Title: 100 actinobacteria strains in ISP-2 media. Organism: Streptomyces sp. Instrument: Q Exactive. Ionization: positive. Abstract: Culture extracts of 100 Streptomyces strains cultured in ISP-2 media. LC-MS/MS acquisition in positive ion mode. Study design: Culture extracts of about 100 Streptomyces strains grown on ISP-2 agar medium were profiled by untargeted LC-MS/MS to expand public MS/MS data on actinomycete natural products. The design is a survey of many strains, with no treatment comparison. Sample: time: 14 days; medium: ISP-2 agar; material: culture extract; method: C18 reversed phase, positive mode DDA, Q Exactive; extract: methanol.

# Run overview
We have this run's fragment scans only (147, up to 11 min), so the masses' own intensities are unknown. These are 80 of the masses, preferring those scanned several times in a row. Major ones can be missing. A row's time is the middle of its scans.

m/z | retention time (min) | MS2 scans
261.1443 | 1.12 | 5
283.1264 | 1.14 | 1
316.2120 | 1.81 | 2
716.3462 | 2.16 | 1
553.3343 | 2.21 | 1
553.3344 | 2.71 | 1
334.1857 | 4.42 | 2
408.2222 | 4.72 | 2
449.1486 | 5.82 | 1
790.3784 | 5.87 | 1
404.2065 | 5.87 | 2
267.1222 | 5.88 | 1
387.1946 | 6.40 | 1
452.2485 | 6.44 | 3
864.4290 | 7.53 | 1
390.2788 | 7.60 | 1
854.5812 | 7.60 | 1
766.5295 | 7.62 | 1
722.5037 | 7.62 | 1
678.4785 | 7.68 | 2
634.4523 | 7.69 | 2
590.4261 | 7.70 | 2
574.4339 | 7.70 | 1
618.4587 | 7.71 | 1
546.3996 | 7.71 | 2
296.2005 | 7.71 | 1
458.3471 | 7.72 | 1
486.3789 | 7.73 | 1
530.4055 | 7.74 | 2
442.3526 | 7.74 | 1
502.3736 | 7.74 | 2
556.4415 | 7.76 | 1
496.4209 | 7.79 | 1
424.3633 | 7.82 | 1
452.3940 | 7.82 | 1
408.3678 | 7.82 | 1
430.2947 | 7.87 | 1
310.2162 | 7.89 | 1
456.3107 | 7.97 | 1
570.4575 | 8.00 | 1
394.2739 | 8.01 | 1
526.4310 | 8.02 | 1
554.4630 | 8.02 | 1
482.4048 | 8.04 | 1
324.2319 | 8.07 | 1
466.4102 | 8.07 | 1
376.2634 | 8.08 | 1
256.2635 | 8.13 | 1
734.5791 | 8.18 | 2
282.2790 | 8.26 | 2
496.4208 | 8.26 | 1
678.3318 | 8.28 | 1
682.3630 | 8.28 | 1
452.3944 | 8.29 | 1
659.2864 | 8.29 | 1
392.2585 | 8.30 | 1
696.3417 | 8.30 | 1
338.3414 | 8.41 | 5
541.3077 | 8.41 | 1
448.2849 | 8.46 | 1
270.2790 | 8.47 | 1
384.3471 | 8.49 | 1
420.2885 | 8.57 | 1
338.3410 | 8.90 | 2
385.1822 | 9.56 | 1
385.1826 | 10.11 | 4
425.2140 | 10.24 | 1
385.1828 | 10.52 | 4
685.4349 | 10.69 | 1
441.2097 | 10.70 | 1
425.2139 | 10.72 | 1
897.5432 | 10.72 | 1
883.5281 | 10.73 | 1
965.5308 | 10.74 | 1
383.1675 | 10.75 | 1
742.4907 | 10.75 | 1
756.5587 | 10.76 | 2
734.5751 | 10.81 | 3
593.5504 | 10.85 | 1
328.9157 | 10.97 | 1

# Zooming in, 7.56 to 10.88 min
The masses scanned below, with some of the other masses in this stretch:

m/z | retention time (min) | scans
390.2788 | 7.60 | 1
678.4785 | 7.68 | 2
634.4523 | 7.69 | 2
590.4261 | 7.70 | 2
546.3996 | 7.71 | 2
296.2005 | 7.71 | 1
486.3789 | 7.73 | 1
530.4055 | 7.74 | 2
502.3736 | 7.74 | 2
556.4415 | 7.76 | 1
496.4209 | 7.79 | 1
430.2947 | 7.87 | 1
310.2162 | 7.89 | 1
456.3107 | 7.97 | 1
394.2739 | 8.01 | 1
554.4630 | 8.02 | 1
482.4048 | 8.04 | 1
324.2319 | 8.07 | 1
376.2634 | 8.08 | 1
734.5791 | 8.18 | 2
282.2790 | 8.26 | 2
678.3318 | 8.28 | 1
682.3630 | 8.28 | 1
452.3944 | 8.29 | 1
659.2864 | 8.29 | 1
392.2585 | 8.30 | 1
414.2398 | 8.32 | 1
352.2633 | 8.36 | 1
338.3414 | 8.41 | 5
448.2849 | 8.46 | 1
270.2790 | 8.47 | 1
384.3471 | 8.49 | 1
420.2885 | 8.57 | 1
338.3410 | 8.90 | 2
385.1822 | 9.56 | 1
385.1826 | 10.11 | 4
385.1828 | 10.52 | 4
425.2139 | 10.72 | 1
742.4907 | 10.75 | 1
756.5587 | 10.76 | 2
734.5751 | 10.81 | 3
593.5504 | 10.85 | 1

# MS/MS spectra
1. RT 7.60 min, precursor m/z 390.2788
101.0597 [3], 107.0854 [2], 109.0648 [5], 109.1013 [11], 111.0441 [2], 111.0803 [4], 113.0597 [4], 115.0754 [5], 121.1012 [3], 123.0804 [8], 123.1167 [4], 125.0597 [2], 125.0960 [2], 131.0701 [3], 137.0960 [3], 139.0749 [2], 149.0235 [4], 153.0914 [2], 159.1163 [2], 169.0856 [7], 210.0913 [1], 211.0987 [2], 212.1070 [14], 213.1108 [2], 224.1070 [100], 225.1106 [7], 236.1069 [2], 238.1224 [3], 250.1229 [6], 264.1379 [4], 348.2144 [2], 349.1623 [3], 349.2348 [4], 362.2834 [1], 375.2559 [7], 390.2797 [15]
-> Low-mass fragments fit 109.1013 C8H13+. Candidate ion formulas, none certain: C27H36NO+ 0.40. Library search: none.

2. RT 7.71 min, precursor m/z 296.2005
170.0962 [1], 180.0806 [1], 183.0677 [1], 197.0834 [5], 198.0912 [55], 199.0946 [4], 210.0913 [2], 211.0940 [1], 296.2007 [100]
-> Ion formula probably C20H26NO+.
Annotated peaks: 198.0912 = C13H12NO+ loss of C7H14; 296.2007 = C20H26NO+ (precursor)

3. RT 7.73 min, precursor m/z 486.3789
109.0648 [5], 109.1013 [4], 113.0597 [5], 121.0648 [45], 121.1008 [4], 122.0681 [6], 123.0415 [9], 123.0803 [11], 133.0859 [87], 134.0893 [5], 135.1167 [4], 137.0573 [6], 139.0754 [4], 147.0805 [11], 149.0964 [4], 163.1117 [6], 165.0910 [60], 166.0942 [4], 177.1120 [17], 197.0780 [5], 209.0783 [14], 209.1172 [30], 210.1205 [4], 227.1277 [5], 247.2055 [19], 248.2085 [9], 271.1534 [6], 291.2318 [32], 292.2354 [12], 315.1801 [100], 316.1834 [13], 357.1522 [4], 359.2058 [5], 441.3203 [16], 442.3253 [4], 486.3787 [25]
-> Ion C27H52NO6+, likely [M+NH4]+ of C27H48O6; structure open. Class: Benzene and substituted derivatives.
Annotated peaks: 109.0648 = C7H9O+; 113.0597 = C6H9O2+; 121.0648 = C8H9O+; 135.1167 = C10H15+; 139.0754 = C8H11O2+; 147.0805 = C10H11O+; 163.1117 = C11H15O+; 165.0910 = C10H13O2+; 209.1172 = C12H17O3+; 227.1277 = C12H19O4+; 247.2055 = C17H27O+; 271.1534 = C14H23O5+; 315.1801 = C16H27O6+; 441.3203 = C25H45O6+ loss of C2H7N; 486.3787 = C27H52NO6+ (precursor)

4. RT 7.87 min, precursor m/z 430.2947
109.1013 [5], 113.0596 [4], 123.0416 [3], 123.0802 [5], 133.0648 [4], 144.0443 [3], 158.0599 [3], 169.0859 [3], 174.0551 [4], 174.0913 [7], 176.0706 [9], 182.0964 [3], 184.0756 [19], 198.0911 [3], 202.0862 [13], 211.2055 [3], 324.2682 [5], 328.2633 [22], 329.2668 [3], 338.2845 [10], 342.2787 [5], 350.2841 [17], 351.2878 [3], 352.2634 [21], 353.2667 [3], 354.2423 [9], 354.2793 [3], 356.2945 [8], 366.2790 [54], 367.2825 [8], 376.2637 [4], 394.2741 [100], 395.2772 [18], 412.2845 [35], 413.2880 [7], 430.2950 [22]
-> The ion is C26H40NO4+.
Annotated peaks: 109.1013 = C8H13+; 113.0596 = C6H9O2+; 133.0648 = C9H9O+; 174.0913 = C11H12NO+; 176.0706 = C10H10NO2+; 184.0756 = C12H10NO+; 202.0862 = C12H12NO2+; 324.2682 = C23H34N+; 328.2633 = C22H34NO+; 338.2845 = C24H36N+ loss of C2H4O4; 342.2787 = C23H36NO+ loss of C3H4O3; 350.2841 = C25H36N+ loss of CH4O4; 352.2634 = C24H34NO+ loss of C2H6O3; 354.2423 = C23H32NO2+ loss of C3H8O2; 356.2945 = C24H38NO+ loss of C2H2O3; 366.2790 = C25H36NO+ loss of CH2O2 + H2O; 394.2741 = C26H36NO2+ loss of 2 H2O; 412.2845 = C26H38NO3+ loss of H2O; 430.2950 = C26H40NO4+ (precursor)

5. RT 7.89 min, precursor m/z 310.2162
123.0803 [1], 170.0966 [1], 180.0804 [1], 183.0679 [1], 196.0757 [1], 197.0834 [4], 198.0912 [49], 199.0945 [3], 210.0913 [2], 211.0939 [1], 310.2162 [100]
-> Ion C21H28NO+, likely [M+H]+ of C21H27NO; structure open.
Annotated peaks: 198.0912 = C13H12NO+; 210.0913 = C14H12NO+; 310.2162 = C21H28NO+ (precursor)
Chance of each structure for C21H27NO [M+H]+: 2-methyl-1-(6-methylheptyl)-9H-carbazol-3-ol, Cc1c(O)cc2c([nH]c3ccccc32)c1CCCCCC(C)C: 0.41; 2-methyl-1-(5-methylheptyl)-9H-carbazol-3-ol, CCC(C)CCCCc1c(C)c(O)cc2c1[nH]c1ccccc12: 0.04; not listed: 0.55

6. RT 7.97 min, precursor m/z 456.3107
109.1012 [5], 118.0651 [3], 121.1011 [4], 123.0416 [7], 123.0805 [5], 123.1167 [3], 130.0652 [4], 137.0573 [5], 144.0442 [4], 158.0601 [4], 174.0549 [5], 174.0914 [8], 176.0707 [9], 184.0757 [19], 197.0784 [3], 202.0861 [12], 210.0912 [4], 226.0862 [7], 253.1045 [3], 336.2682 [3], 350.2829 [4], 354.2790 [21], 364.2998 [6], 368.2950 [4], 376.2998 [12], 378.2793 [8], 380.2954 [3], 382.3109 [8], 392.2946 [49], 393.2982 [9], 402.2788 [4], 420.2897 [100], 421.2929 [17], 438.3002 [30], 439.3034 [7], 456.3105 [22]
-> The ion is C28H42NO4+.
Annotated peaks: 109.1012 = C8H13+; 130.0652 = C9H8N+; 144.0442 = C9H6NO+; 158.0601 = C10H8NO+; 174.0549 = C10H8NO2+; 174.0914 = C11H12NO+; 176.0707 = C10H10NO2+; 184.0757 = C12H10NO+; 202.0861 = C12H12NO2+; 210.0912 = C14H12NO+; 226.0862 = C14H12NO2+; 354.2790 = C24H36NO+; 364.2998 = C26H38N+ loss of C2H4O4; 376.2998 = C27H38N+ loss of CH4O4; 378.2793 = C26H36NO+ loss of C2H6O3; 382.3109 = C26H40NO+ loss of C2H2O3; 392.2946 = C27H38NO+ loss of CH2O2 + H2O; 402.2788 = C28H36NO+ loss of 3 H2O; 420.2897 = C28H38NO2+ loss of 2 H2O; 438.3002 = C28H40NO3+ loss of H2O; 456.3105 = C28H42NO4+ (precursor)

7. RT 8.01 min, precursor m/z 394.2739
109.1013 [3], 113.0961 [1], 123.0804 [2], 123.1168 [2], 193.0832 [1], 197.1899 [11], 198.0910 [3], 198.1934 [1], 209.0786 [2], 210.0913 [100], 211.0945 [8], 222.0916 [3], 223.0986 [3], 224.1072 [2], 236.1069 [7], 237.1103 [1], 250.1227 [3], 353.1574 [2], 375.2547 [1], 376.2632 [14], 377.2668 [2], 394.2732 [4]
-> Ion formula probably C26H36NO2+.
Annotated peaks: 197.1899 = C13H25O+; 210.0913 = C14H12NO+; 236.1069 = C16H14NO+; 376.2632 = C26H34NO+ loss of H2O; 394.2732 = C26H36NO2+ (precursor)
Chance of each structure for C26H35NO2 [M+H]+: 2-(6-pentoxyhept-1-enyl)-5-(4-prop-2-enoxyphenyl)pyridine, C=CCOc1ccc(-c2ccc(C=CCCCC(C)OCCCCC)nc2)cc1: 0.13; 5-[4-(6-pentoxyhept-1-enyl)phenyl]-2-prop-2-enoxypyridine, C=CCOc1ccc(-c2ccc(C=CCCCC(C)OCCCCC)cc2)cn1: 0.10; 2,4-dimethyl-4-(1-pentyl-2-phenylindol-6-yl)oxypentan-2-ol, CCCCCn1c(-c2ccccc2)cc2ccc(OC(C)(C)CC(C)(C)O)cc21: 0.10; 5-(6-pentoxyhept-1-enyl)-2-(4-prop-2-enoxyphenyl)pyridine, C=CCOc1ccc(-c2ccc(C=CCCCC(C)OCCCCC)cn2)cc1: 0.06; 2-[4-(6-pentoxyhept-1-enyl)phenyl]-5-prop-2-enoxypyridine, C=CCOc1ccc(-c2ccc(C=CCCCC(C)OCCCCC)cc2)nc1: 0.05; not listed: 0.56

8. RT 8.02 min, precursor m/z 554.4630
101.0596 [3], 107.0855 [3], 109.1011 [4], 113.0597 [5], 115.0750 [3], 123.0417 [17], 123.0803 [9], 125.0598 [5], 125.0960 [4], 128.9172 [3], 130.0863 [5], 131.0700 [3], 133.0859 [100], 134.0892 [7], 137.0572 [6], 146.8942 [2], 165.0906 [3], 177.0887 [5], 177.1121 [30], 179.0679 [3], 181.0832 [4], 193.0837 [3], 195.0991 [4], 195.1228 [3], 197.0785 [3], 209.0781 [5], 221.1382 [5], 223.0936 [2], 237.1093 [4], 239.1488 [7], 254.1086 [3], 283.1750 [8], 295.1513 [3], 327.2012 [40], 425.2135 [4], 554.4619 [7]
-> Low-mass fragments fit 125.0598 C7H9O2+, 113.0597 C6H9O2+. Formula: undetermined. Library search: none.

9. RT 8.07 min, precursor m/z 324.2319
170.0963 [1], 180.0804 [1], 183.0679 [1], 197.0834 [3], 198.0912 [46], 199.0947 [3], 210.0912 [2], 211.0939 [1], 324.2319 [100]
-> The ion is C22H30NO+. Class: Indoles and derivatives.
Annotated peaks: 198.0912 = C13H12NO+; 210.0912 = C14H12NO+; 324.2319 = C22H30NO+ (precursor)

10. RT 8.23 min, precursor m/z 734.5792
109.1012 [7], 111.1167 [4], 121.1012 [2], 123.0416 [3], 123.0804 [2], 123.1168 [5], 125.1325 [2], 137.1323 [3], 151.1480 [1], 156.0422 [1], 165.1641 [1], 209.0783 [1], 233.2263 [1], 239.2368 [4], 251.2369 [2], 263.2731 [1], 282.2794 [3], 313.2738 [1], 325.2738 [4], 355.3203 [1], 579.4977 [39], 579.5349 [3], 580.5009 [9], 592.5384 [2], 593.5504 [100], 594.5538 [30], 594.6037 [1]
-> Low-mass fragments fit 109.1012 C8H13+. Candidate ion formulas, none certain: C39H81N3O7P+ 0.11. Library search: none.

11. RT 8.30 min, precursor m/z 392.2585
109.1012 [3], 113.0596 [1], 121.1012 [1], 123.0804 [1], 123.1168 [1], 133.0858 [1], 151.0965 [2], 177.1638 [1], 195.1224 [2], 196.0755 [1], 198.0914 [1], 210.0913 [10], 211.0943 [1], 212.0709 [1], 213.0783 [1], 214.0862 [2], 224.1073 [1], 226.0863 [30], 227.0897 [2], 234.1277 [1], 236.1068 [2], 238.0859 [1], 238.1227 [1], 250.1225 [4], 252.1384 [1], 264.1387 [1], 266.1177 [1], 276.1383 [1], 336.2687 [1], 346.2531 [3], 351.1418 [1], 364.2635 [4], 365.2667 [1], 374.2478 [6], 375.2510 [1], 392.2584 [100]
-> Ion formula probably C26H34NO2+.
Annotated peaks: 109.1012 = C8H13+; 123.1168 = C9H15+; 196.0755 = C13H10NO+; 210.0913 = C14H12NO+; 214.0862 = C13H12NO2+; 226.0863 = C14H12NO2+; 236.1068 = C16H14NO+; 250.1225 = C17H16NO+; 346.2531 = C25H32N+ loss of CH2O2; 364.2635 = C25H34NO+ loss of CO; 374.2478 = C26H32NO+ loss of H2O; 392.2584 = C26H34NO2+ (precursor)

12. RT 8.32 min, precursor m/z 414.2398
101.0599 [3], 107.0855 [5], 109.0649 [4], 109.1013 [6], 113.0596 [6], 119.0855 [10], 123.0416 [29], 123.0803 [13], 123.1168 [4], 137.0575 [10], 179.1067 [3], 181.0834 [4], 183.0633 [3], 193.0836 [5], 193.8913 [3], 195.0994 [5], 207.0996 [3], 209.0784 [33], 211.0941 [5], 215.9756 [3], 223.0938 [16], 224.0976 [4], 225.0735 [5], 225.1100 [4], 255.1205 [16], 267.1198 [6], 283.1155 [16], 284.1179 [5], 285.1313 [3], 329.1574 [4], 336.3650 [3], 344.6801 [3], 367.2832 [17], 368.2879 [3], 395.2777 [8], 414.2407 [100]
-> Ion formula probably C26H33NNaO2+. This ion alone may not settle the call.

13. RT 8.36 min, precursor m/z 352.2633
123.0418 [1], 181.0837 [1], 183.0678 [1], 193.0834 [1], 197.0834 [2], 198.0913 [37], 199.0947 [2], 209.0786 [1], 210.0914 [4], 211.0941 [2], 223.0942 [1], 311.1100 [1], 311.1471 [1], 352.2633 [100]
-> Ion formula probably C24H34NO+.
Annotated peaks: 198.0913 = C13H12NO+; 210.0914 = C14H12NO+; 352.2633 = C24H34NO+ (precursor)
Chance of each structure for C24H33NO [M+H]+: 4-(2-ethoxyphenyl)-3-[1-(4-propylcyclohexyl)ethyl]pyridine, CCCC1CCC(C(C)c2cnccc2-c2ccccc2OCC)CC1: 0.17; 1-methyl-2-[(1E,3E)-tetradeca-1,3-dienyl]quinolin-4-one, CCCCCCCCCCC=CC=Cc1cc(=O)c2ccccc2n1C: 0.04; not listed: 0.79

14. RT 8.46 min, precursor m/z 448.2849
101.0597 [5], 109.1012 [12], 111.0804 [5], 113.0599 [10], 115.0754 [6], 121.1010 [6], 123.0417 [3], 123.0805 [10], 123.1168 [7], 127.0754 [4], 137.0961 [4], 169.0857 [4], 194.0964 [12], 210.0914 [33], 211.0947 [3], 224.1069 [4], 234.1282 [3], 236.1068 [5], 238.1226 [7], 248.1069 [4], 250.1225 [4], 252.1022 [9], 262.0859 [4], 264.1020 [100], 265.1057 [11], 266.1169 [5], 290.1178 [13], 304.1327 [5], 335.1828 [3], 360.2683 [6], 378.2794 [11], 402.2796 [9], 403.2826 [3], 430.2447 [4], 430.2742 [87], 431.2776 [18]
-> Ion C29H38NO3+, likely [M+H]+ of C29H37NO3; structure open.
Annotated peaks: 101.0597 = C5H9O2+; 109.1012 = C8H13+; 111.0804 = C7H11O+; 113.0599 = C6H9O2+; 115.0754 = C6H11O2+; 121.1010 = C9H13+; 123.1168 = C9H15+; 169.0857 = C9H13O3+; 194.0964 = C14H12N+; 210.0914 = C14H12NO+; 236.1068 = C16H14NO+; 238.1226 = C16H16NO+; 252.1022 = C16H14NO2+; 262.0859 = C17H12NO2+; 264.1020 = C17H14NO2+; 266.1169 = C17H16NO2+; 290.1178 = C19H16NO2+; 304.1327 = C20H18NO2+; 360.2683 = C26H34N+ loss of C3H4O3; 378.2794 = C26H36NO+ loss of C3H2O2; 402.2796 = C28H36NO+ loss of CH2O2; 430.2742 = C29H36NO2+ loss of H2O
Chance of each structure for C29H37NO3 [M+H]+: Lilopristone, CN(C)c1ccc(C2CC3(C)C(CCC3(O)C=CCO)C3CCC4=CC(=O)CCC4=C23)cc1: 0.49; not listed: 0.51

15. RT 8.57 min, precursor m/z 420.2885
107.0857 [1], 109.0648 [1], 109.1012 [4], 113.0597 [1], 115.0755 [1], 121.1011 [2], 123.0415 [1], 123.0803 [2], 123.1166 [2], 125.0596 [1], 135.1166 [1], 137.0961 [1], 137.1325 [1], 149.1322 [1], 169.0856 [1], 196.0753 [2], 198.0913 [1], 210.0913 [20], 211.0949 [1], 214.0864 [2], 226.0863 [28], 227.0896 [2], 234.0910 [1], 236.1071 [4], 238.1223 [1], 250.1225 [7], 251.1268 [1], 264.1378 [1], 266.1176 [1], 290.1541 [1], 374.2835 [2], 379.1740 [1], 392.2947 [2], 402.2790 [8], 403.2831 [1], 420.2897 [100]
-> Ion formula probably C28H38NO2+.
Annotated peaks: 109.1012 = C8H13+; 113.0597 = C6H9O2+; 115.0755 = C6H11O2+; 121.1011 = C9H13+; 123.1166 = C9H15+; 196.0753 = C13H10NO+; 198.0913 = C13H12NO+; 210.0913 = C14H12NO+; 214.0864 = C13H12NO2+; 226.0863 = C14H12NO2+; 236.1071 = C16H14NO+; 250.1225 = C17H16NO+; 374.2835 = C27H36N+ loss of CH2O2; 392.2947 = C27H38NO+ loss of CO; 402.2790 = C28H36NO+ loss of H2O; 420.2897 = C28H38NO2+ (precursor)

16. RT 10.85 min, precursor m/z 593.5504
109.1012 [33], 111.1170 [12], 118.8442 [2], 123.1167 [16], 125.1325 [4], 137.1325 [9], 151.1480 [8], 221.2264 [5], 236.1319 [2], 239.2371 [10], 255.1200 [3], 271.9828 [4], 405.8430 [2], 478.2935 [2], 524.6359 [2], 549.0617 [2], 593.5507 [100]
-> The ion is C38H73O4+.
Annotated peaks: 109.1012 = C8H13+; 111.1170 = C8H15+; 123.1167 = C9H15+; 125.1325 = C9H17+; 137.1325 = C10H17+; 151.1480 = C11H19+; 221.2264 = C16H29+; 239.2371 = C16H31O+; 593.5507 = C38H73O4+ (precursor)

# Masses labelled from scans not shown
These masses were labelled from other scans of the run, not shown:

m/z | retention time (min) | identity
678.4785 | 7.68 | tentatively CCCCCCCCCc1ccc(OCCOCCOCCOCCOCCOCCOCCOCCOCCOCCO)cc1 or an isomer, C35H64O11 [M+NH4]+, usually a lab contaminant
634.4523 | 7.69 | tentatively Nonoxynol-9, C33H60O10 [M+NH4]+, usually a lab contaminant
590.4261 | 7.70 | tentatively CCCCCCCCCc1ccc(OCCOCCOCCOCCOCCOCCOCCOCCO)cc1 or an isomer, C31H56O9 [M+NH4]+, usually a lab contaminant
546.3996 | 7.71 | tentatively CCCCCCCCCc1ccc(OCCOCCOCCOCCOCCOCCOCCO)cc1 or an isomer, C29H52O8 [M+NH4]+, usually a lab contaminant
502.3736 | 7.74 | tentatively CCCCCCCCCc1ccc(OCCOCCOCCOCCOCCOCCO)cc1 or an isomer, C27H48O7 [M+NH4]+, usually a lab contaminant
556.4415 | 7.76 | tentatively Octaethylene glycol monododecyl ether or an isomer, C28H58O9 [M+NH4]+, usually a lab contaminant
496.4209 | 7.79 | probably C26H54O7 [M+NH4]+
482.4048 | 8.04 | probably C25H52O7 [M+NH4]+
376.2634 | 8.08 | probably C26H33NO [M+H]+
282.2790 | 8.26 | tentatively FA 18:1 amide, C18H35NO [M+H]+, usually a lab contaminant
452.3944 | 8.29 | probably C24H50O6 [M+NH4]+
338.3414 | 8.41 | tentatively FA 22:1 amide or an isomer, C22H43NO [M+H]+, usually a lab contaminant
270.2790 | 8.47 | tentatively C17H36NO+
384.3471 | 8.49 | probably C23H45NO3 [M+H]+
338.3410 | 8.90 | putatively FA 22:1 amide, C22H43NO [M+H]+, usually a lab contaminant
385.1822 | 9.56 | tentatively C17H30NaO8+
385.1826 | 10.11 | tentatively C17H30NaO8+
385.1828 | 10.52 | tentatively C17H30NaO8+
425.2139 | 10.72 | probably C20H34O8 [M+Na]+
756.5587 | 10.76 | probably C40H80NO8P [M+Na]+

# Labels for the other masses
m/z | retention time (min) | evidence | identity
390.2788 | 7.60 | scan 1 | no label
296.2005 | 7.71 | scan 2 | tentatively C20H26NO+
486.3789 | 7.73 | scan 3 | probably C27H48O6 [M+NH4]+
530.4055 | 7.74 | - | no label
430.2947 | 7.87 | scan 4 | C26H40NO4+
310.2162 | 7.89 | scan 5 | probably C21H27NO [M+H]+
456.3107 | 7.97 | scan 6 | C28H42NO4+
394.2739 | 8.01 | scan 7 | tentatively C26H36NO2+
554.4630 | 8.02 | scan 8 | no label
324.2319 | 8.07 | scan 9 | C22H30NO+
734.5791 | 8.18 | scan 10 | no label
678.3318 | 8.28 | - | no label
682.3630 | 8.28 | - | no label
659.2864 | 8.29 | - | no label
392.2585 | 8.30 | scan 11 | tentatively C26H34NO2+
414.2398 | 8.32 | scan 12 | tentatively C26H33NNaO2+
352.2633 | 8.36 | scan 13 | tentatively C24H34NO+
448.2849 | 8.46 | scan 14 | probably C29H37NO3 [M+H]+
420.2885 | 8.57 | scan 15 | tentatively C28H38NO2+
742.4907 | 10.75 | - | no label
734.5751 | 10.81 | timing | probably [M+H]+ of the molecule that gives 756.5587 (C40H80NO8P)
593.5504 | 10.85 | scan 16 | C38H73O4+

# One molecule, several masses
- At 10.76 min, 2 masses probably come from one molecule, C40H80NO8P: 756.5587 [M+Na]+ and 734.5751 [M+H]+.